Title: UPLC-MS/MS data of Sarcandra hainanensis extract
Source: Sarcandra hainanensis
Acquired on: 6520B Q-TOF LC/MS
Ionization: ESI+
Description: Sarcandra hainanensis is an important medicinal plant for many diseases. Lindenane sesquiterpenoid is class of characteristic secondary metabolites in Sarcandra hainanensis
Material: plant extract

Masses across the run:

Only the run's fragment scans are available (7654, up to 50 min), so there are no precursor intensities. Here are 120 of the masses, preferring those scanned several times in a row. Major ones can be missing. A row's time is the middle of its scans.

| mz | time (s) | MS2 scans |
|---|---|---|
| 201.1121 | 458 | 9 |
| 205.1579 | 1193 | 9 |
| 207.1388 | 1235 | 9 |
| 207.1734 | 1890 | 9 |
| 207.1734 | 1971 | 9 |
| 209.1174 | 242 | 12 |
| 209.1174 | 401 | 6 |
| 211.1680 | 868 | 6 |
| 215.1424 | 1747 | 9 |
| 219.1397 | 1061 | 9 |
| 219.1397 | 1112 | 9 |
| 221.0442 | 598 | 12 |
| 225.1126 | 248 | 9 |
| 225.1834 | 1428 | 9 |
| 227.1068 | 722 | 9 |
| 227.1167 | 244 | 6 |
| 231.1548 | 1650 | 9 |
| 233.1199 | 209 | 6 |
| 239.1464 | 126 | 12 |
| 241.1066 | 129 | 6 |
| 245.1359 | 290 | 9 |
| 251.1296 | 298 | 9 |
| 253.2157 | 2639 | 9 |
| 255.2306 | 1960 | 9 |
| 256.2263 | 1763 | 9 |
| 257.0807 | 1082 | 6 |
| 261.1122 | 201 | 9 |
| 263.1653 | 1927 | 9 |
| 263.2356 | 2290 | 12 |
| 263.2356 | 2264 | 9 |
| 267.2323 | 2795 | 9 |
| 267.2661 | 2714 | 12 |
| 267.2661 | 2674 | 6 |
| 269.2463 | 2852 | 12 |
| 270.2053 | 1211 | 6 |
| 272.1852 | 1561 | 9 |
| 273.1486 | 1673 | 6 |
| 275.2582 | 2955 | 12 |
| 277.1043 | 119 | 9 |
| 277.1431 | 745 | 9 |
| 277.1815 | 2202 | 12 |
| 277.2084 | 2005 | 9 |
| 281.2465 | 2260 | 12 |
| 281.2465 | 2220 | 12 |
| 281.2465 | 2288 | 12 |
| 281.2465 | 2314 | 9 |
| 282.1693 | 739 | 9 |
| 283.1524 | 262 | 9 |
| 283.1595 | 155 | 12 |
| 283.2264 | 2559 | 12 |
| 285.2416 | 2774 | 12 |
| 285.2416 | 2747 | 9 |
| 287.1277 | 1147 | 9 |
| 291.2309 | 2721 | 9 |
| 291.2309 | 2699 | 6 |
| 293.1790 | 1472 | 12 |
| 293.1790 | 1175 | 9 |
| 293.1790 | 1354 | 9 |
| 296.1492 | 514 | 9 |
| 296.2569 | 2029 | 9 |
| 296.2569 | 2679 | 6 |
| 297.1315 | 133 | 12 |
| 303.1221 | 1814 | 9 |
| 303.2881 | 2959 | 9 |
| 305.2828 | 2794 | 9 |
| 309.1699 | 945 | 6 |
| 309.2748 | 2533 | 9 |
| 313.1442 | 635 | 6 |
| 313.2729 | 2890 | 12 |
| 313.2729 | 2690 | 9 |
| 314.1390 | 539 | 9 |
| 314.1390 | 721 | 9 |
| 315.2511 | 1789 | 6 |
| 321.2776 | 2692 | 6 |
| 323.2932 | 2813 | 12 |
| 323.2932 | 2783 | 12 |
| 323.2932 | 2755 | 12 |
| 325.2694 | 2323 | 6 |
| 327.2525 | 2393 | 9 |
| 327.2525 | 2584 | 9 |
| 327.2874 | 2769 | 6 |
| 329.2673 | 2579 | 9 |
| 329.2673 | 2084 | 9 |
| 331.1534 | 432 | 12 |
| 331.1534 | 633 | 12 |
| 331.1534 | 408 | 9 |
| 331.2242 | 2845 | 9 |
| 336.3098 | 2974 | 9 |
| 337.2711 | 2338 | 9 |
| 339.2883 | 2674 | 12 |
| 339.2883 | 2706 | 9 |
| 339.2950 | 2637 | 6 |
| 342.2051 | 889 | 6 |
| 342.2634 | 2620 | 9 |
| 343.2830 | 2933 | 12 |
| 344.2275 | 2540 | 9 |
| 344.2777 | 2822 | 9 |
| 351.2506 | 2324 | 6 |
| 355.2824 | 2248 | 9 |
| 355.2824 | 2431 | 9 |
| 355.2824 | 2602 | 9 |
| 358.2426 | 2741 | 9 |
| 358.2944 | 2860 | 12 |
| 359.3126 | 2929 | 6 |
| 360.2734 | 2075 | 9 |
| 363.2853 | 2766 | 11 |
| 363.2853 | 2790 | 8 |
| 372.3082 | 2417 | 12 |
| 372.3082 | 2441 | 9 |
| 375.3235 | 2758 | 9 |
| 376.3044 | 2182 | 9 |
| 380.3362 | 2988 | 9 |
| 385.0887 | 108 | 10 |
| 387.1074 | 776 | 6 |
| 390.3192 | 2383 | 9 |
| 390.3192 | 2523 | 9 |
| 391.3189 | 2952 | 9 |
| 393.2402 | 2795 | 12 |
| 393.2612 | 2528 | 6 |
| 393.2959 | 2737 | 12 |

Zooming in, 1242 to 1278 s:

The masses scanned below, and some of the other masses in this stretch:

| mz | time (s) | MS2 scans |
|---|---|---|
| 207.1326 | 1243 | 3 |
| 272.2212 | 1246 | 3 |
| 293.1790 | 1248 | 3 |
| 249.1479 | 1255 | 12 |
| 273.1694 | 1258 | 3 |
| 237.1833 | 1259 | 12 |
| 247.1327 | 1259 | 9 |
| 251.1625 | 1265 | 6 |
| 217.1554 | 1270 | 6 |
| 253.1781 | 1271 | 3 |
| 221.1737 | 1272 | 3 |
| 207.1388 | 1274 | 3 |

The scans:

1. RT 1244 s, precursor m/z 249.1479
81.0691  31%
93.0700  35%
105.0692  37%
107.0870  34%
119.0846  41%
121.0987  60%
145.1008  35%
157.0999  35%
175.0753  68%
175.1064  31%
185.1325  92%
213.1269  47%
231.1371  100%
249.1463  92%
Likely formula C15H20O3 ([M+H]+, ion C15H21O3+). (p = 0.84).
Fragment ions:
  81.0691 C6H9+
  93.0700 C7H9+
  105.0692 C8H9+
  119.0846 C9H11+
  157.0999 C12H13+
  175.0753 C11H11O2+
  185.1325 C14H17+
  213.1269 C15H17O+
  231.1371 C15H19O2+
  249.1463 C15H21O3+ precursor

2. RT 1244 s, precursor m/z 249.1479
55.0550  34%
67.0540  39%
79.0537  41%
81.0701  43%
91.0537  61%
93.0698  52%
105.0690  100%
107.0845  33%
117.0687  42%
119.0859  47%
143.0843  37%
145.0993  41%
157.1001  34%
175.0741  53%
The ion is C15H21O3+. (p = 1.00).
Fragment ions:
  55.0550 C4H7+
  67.0540 C5H7+
  79.0537 C6H7+
  81.0701 C6H9+
  91.0537 C7H7+
  93.0698 C7H9+
  105.0690 C8H9+
  107.0845 C8H11+
  117.0687 C9H9+
  119.0859 C9H11+
  143.0843 C11H11+
  157.1001 C12H13+
  175.0741 C11H11O2+

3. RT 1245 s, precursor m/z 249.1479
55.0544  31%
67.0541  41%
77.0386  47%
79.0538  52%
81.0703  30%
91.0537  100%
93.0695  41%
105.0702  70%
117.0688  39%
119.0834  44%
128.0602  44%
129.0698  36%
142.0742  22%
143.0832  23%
Likely formula C15H20O3 ([M+H]+, ion C15H21O3+). A better scan would help confirm this. (p = 0.80).
Fragment ions:
  55.0544 C4H7+
  67.0541 C5H7+
  77.0386 C6H5+
  79.0538 C6H7+
  81.0703 C6H9+
  91.0537 C7H7+
  93.0695 C7H9+
  105.0702 C8H9+
  117.0688 C9H9+
  119.0834 C9H11+

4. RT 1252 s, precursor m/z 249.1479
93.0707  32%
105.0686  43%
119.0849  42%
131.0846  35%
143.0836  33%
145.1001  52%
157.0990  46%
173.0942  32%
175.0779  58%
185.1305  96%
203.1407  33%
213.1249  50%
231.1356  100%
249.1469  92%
Likely formula C15H20O3 ([M+H]+, ion C15H21O3+). (p = 0.96). Likely class: Prenol lipids.
Fragment ions:
  93.0707 C7H9+
  105.0686 C8H9+
  119.0849 C9H11+
  143.0836 C11H11+
  157.0990 C12H13+
  173.0942 C12H13O+
  185.1305 C14H17+
  203.1407 C14H19O+
  213.1249 C15H17O+
  231.1356 C15H19O2+
  249.1469 C15H21O3+ precursor

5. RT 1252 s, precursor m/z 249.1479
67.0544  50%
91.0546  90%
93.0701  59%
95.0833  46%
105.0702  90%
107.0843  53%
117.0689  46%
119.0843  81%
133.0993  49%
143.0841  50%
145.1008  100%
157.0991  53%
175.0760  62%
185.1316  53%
Likely formula C15H20O3 ([M+H]+, ion C15H21O3+). (p = 0.90). Likely class: Prenol lipids.
Fragment ions:
  67.0544 C5H7+
  91.0546 C7H7+
  93.0701 C7H9+
  105.0702 C8H9+
  107.0843 C8H11+
  117.0689 C9H9+
  119.0843 C9H11+
  143.0841 C11H11+
  157.0991 C12H13+
  175.0760 C11H11O2+
  185.1316 C14H17+

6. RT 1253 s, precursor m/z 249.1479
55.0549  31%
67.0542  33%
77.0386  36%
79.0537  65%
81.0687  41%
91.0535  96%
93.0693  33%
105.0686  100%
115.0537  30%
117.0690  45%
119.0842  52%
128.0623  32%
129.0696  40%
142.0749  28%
Likely formula C15H20O3 ([M+H]+, ion C15H21O3+). (p = 0.95). Likely class: Prenol lipids.
Fragment ions:
  55.0549 C4H7+
  67.0542 C5H7+
  77.0386 C6H5+
  79.0537 C6H7+
  81.0687 C6H9+
  91.0535 C7H7+
  93.0693 C7H9+
  105.0686 C8H9+
  115.0537 C9H7+
  117.0690 C9H9+
  119.0842 C9H11+

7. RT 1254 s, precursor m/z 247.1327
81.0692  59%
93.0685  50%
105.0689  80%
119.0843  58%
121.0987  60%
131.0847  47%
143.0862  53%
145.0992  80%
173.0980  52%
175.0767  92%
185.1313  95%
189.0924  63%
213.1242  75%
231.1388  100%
The ion is C15H19O3+. (p = 1.00). Likely class: Prenol lipids.
Fragment ions:
  81.0692 C6H9+
  93.0685 C7H9+
  105.0689 C8H9+
  119.0843 C9H11+
  143.0862 C11H11+
  185.1313 C14H17+

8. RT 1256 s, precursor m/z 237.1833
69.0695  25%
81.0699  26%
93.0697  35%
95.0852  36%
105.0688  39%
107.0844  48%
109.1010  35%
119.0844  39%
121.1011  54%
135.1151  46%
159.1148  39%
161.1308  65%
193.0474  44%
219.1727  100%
Likely formula C15H24O2 ([M+H]+, ion C15H25O2+). (p = 0.88).
Fragment ions:
  69.0695 C5H9+
  81.0699 C6H9+
  93.0697 C7H9+
  95.0852 C7H11+
  105.0688 C8H9+
  107.0844 C8H11+
  109.1010 C8H13+
  119.0844 C9H11+
  135.1151 C10H15+
  159.1148 C12H15+
  161.1308 C12H17+
  219.1727 C15H23O+

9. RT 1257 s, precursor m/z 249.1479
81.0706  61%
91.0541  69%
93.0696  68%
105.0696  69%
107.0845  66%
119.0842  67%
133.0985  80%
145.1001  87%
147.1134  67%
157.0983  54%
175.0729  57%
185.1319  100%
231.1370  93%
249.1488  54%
Likely formula C15H20O3 ([M+H]+, ion C15H21O3+). (p = 0.96). Likely class: Prenol lipids.
Fragment ions:
  81.0706 C6H9+
  91.0541 C7H7+
  93.0696 C7H9+
  105.0696 C8H9+
  107.0845 C8H11+
  119.0842 C9H11+
  175.0729 C11H11O2+
  185.1319 C14H17+
  231.1370 C15H19O2+
  249.1488 C15H21O3+ precursor

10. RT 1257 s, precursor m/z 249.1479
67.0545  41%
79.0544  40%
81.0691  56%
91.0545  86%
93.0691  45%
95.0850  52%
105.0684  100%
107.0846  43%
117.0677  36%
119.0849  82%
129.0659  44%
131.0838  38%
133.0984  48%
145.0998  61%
Likely formula C15H20O3 ([M+H]+, ion C15H21O3+). (p = 0.92). Likely class: Prenol lipids.
Fragment ions:
  67.0545 C5H7+
  79.0544 C6H7+
  81.0691 C6H9+
  91.0545 C7H7+
  93.0691 C7H9+
  95.0850 C7H11+
  105.0684 C8H9+
  107.0846 C8H11+
  119.0849 C9H11+

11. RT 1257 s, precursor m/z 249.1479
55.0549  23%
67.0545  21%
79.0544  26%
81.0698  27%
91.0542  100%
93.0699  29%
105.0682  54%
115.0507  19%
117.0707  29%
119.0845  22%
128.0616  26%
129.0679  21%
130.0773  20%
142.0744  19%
Likely formula C15H20O3 ([M+H]+, ion C15H21O3+). (p = 0.95). Likely class: Prenol lipids.
Fragment ions:
  55.0549 C4H7+
  67.0545 C5H7+
  79.0544 C6H7+
  81.0698 C6H9+
  91.0542 C7H7+
  93.0699 C7H9+
  105.0682 C8H9+
  117.0707 C9H9+
  119.0845 C9H11+

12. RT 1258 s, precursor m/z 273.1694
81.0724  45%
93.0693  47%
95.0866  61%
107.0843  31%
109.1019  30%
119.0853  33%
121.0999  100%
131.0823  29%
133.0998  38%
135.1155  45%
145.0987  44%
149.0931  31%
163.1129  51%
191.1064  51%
Low-mass fragments fit 119.0853 C9H11+, 109.1019 C8H13+, 95.0866 C7H11+.

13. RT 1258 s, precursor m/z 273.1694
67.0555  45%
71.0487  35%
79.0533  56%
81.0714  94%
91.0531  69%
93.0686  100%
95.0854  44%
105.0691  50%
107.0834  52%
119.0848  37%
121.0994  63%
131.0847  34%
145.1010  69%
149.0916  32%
Low-mass fragments fit 95.0854 C7H11+.

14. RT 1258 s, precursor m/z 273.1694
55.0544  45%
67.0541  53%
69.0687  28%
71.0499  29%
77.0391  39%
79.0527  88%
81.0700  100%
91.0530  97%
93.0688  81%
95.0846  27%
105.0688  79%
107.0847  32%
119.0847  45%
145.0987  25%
Formula C14H24O5 ([M+H]+), rings plus double bonds: 3. No structure assigned.
Fragment ions:
  55.0544 C4H7+
  67.0541 C5H7+
  69.0687 C5H9+
  71.0499 C4H7O+
  77.0391 C6H5+
  79.0527 C6H7+
  81.0700 C6H9+
  91.0530 C7H7+
  93.0688 C7H9+
  95.0846 C7H11+
  105.0688 C8H9+
  107.0847 C8H11+
  119.0847 C9H11+

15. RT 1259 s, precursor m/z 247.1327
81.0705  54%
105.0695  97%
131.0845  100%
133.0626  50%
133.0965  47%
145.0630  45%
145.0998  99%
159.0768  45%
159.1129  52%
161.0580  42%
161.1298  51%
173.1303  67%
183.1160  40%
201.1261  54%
The ion is C15H19O3+. (p = 1.00).
Fragment ions:
  81.0705 C6H9+
  105.0695 C8H9+
  133.0626 C9H9O+
  145.0630 C10H9O+
  161.0580 C10H9O2+
  173.1303 C13H17+
  183.1160 C14H15+
  201.1261 C14H17O+

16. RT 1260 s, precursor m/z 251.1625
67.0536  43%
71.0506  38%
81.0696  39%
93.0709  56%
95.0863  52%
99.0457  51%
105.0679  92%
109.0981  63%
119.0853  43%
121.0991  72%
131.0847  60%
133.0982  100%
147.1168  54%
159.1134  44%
Likely formula C15H22O3 ([M+H]+, ion C15H23O3+). (p = 0.78).
Fragment ions:
  67.0536 C5H7+
  81.0696 C6H9+
  93.0709 C7H9+
  95.0863 C7H11+
  105.0679 C8H9+
  119.0853 C9H11+
  147.1168 C11H15+

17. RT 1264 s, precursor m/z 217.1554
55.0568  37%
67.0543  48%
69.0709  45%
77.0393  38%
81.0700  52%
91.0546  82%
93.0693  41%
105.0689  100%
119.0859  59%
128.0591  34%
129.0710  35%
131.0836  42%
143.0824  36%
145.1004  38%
The ion is C15H21O+. (p = 1.00).
Fragment ions:
  67.0543 C5H7+
  69.0709 C5H9+
  77.0393 C6H5+
  81.0700 C6H9+
  91.0546 C7H7+
  93.0693 C7H9+
  105.0689 C8H9+
  119.0859 C9H11+

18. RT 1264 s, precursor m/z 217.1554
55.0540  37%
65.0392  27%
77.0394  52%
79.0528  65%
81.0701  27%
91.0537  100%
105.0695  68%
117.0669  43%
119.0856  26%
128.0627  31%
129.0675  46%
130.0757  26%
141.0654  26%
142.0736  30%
The ion is C15H21O+. (p = 1.00).
Fragment ions:
  55.0540 C4H7+
  65.0392 C5H5+
  77.0394 C6H5+
  79.0528 C6H7+
  81.0701 C6H9+
  91.0537 C7H7+
  105.0695 C8H9+
  119.0856 C9H11+

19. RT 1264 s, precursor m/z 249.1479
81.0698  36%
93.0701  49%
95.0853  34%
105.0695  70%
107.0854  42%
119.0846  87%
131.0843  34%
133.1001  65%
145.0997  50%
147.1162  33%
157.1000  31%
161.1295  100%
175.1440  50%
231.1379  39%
Likely formula C15H20O3 ([M+H]+, ion C15H21O3+). (p = 0.90). Likely class: Prenol lipids.
Structure candidates, most likely first:
  Quadrone, CC1(C)CC23C4COC(=O)C2CCC1C3CC4=O as [M+H]+: 0.11
  gamma-lactone-2-keto[5.5.5.5]fenestrane, CC1(C)CC2(C)CC(=O)C3OC(=O)C4CCC1C432 as [M+H]+: 0.10
  CCC=CC=CC1(C)OC(CC(CO)OC)=CC1=O as [M+H-H2O]+: 0.04
  other: 0.75
Fragment ions:
  81.0698 C6H9+
  93.0701 C7H9+
  95.0853 C7H11+
  105.0695 C8H9+
  107.0854 C8H11+
  119.0846 C9H11+
  147.1162 C11H15+
  157.1000 C12H13+
  231.1379 C15H19O2+

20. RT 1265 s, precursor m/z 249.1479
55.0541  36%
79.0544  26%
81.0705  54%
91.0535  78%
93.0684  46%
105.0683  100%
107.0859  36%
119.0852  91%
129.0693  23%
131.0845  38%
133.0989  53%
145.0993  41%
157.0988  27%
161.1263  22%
Likely formula C15H20O3 ([M+H]+, ion C15H21O3+). (p = 0.92). Likely class: Prenol lipids.
Fragment ions:
  55.0541 C4H7+
  79.0544 C6H7+
  81.0705 C6H9+
  91.0535 C7H7+
  93.0684 C7H9+
  105.0683 C8H9+
  107.0859 C8H11+
  119.0852 C9H11+
  157.0988 C12H13+

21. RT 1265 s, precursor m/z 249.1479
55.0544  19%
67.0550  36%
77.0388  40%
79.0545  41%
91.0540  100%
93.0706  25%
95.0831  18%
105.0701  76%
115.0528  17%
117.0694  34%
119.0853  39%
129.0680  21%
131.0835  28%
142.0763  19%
Likely formula C15H20O3 ([M+H]+, ion C15H21O3+). (p = 0.96). Likely class: Prenol lipids.
Fragment ions:
  55.0544 C4H7+
  67.0550 C5H7+
  77.0388 C6H5+
  79.0545 C6H7+
  91.0540 C7H7+
  93.0706 C7H9+
  105.0701 C8H9+
  115.0528 C9H7+
  117.0694 C9H9+
  119.0853 C9H11+

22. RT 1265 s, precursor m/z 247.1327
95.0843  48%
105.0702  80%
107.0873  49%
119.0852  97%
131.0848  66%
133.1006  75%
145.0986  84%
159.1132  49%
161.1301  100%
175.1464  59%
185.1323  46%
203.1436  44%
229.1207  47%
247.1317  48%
The ion is C15H19O3+. (p = 1.00).
Fragment ions:
  95.0843 C7H11+
  105.0702 C8H9+
  119.0852 C9H11+
  175.1464 C13H19+
  185.1323 C14H17+
  203.1436 C14H19O+
  229.1207 C15H17O2+
  247.1317 C15H19O3+ precursor

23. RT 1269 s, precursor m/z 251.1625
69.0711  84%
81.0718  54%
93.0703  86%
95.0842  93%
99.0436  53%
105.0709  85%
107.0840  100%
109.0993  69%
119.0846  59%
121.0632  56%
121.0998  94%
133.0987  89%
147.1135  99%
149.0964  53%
Likely formula C15H22O3 ([M+H]+, ion C15H23O3+). (p = 0.90).
Fragment ions:
  69.0711 C5H9+
  93.0703 C7H9+
  95.0842 C7H11+
  99.0436 C5H7O2+
  105.0709 C8H9+
  107.0840 C8H11+
  109.0993 C8H13+
  119.0846 C9H11+
  121.0632 C8H9O+
  149.0964 C10H13O+

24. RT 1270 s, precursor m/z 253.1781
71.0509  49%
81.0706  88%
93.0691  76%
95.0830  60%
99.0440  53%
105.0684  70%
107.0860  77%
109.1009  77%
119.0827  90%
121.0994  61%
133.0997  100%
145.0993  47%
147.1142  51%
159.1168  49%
The ion is C15H25O3+. (p = 1.00).
Fragment ions:
  81.0706 C6H9+
  93.0691 C7H9+
  99.0440 C5H7O2+
  105.0684 C8H9+
  107.0860 C8H11+
  109.1009 C8H13+
  159.1168 C12H15+

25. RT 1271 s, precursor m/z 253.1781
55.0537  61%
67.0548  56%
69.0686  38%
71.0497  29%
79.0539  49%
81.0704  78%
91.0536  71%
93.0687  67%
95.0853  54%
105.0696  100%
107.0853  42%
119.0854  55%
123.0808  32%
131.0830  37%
Likely formula C15H24O3 ([M+H]+, ion C15H25O3+). (p = 0.93).
Fragment ions:
  55.0537 C4H7+
  67.0548 C5H7+
  69.0686 C5H9+
  71.0497 C4H7O+
  79.0539 C6H7+
  81.0704 C6H9+
  91.0536 C7H7+
  93.0687 C7H9+
  95.0853 C7H11+
  105.0696 C8H9+
  107.0853 C8H11+
  119.0854 C9H11+
  123.0808 C8H11O+

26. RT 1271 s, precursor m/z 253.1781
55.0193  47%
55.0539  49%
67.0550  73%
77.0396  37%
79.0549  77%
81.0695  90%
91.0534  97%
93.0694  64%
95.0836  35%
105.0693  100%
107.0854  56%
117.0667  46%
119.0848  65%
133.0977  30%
Likely formula C15H24O3 ([M+H]+, ion C15H25O3+). (p = 0.91).
Fragment ions:
  55.0539 C4H7+
  67.0550 C5H7+
  77.0396 C6H5+
  79.0549 C6H7+
  81.0695 C6H9+
  91.0534 C7H7+
  93.0694 C7H9+
  95.0836 C7H11+
  105.0693 C8H9+
  107.0854 C8H11+
  119.0848 C9H11+

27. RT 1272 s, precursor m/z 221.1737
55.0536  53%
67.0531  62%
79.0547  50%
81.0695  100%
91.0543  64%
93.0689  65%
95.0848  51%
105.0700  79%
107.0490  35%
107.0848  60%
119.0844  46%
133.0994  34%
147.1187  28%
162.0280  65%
Ranked ion formulas (unconfirmed): C11H25O4+ 0.62. The first would be C11H24O4 as [M+H]+. Under C11H25O4+: assigned ions: 119.0844 C9H11+, 107.0848 C8H11+, 105.0700 C8H9+, 95.0848 C7H11+, 93.0689 C7H9+, 91.0543 C7H7+, 81.0695 C6H9+, 79.0547 C6H7+, 67.0531 C5H7+, 55.0536 C4H7+.

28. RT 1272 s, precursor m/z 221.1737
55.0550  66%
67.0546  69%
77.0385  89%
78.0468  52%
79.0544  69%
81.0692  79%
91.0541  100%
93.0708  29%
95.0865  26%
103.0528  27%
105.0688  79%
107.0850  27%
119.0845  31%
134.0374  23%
Ranked ion formulas (unconfirmed): C11H25O4+ 0.70. The first would be C11H24O4 as [M+H]+. Under C11H25O4+: peaks explained: 119.0845 C9H11+, 107.0850 C8H11+, 105.0688 C8H9+, 95.0865 C7H11+, 93.0708 C7H9+, 91.0541 C7H7+, 81.0692 C6H9+, 79.0544 C6H7+, 77.0385 C6H5+, 67.0546 C5H7+, 55.0550 C4H7+.

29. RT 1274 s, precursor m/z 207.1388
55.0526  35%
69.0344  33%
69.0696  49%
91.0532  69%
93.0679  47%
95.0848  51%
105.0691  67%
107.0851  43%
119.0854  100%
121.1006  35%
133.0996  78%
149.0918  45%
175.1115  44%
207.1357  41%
The ion is C13H19O2+. (p = 1.00).
Structure candidates for C13H20O3 [M+H-H2O]+, most likely first:
  Methyl jasmonate, CCC=CCC1C(=O)CCC1CC(=O)OC: 0.12
  other: 0.88
Fragment ions:
  55.0526 C4H7+
  69.0344 C4H5O+
  69.0696 C5H9+
  91.0532 C7H7+
  93.0679 C7H9+
  95.0848 C7H11+
  105.0691 C8H9+
  107.0851 C8H11+
  119.0854 C9H11+
  175.1115 C12H15O+
  207.1357 C13H19O2+ precursor

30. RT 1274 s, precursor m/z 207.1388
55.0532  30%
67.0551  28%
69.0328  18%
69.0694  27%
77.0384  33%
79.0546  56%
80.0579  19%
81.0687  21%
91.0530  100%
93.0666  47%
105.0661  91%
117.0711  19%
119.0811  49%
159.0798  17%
Best ion formula, uncertain: C13H19O2+. (p = 0.54).
Fragment ions:
  55.0532 C4H7+
  67.0551 C5H7+
  69.0328 C4H5O+
  69.0694 C5H9+
  77.0384 C6H5+
  79.0546 C6H7+
  81.0687 C6H9+
  91.0530 C7H7+
  159.0798 C11H11O+

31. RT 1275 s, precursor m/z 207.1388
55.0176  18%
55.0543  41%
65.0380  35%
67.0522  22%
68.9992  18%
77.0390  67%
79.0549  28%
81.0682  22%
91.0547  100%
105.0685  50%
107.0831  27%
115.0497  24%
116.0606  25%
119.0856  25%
The ion is C13H19O2+. A better scan would help confirm this. (p = 0.98).
Structure candidates for C13H20O3 [M+H-H2O]+, most likely first:
  Methyl jasmonate, CCC=CCC1C(=O)CCC1CC(=O)OC: 0.11
  other: 0.89
Fragment ions:
  55.0176 C3H3O+
  55.0543 C4H7+
  65.0380 C5H5+
  77.0390 C6H5+
  79.0549 C6H7+
  81.0682 C6H9+
  91.0547 C7H7+
  105.0685 C8H9+
  119.0856 C9H11+

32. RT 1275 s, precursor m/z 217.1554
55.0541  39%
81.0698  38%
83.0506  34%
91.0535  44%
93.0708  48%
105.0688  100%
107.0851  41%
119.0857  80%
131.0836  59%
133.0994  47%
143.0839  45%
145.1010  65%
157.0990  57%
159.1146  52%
The ion is C15H21O+. (p = 1.00).
Fragment ions:
  55.0541 C4H7+
  81.0698 C6H9+
  91.0535 C7H7+
  93.0708 C7H9+
  105.0688 C8H9+
  107.0851 C8H11+
  119.0857 C9H11+
  143.0839 C11H11+
  157.0990 C12H13+
  159.1146 C12H15+

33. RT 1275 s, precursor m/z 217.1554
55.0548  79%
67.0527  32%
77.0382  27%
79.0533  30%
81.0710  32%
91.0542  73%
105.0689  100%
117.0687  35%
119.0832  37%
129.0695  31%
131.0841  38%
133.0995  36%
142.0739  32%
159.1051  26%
The ion is C15H21O+. (p = 1.00).
Fragment ions:
  55.0548 C4H7+
  67.0527 C5H7+
  77.0382 C6H5+
  79.0533 C6H7+
  81.0710 C6H9+
  91.0542 C7H7+
  105.0689 C8H9+
  117.0687 C9H9+

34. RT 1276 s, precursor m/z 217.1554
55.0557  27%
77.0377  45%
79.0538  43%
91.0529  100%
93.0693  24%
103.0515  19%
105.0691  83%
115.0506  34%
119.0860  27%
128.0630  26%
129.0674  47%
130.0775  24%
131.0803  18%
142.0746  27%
The ion is C15H21O+. (p = 1.00).
Fragment ions:
  77.0377 C6H5+
  79.0538 C6H7+
  91.0529 C7H7+
  93.0693 C7H9+
  105.0691 C8H9+
  119.0860 C9H11+

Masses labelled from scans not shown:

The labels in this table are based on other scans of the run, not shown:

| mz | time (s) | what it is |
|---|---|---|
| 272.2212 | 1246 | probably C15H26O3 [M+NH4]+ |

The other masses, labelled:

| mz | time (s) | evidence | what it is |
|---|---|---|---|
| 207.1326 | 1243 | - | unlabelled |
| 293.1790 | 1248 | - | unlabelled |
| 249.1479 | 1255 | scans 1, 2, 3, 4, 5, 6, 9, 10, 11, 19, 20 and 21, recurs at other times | probably C15H20O3 [M+H]+ (perhaps background, or a peak's tail) |
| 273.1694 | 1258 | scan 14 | probably C14H24O5 [M+H]+ |
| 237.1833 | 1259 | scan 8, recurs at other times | probably C15H24O2 [M+H]+ (perhaps background, or a peak's tail) |
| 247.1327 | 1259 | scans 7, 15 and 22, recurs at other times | C15H19O3+ (perhaps background, or a peak's tail) |
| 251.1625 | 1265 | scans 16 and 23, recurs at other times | probably C15H22O3 [M+H]+ (perhaps background, or a peak's tail) |
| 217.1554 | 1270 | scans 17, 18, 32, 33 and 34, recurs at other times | C15H21O+ (perhaps background, or a peak's tail) |
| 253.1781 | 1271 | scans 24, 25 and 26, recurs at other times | probably C15H24O3 [M+H]+ (perhaps background, or a peak's tail) |
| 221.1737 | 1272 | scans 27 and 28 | unlabelled |
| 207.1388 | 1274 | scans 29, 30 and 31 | C13H19O2+ |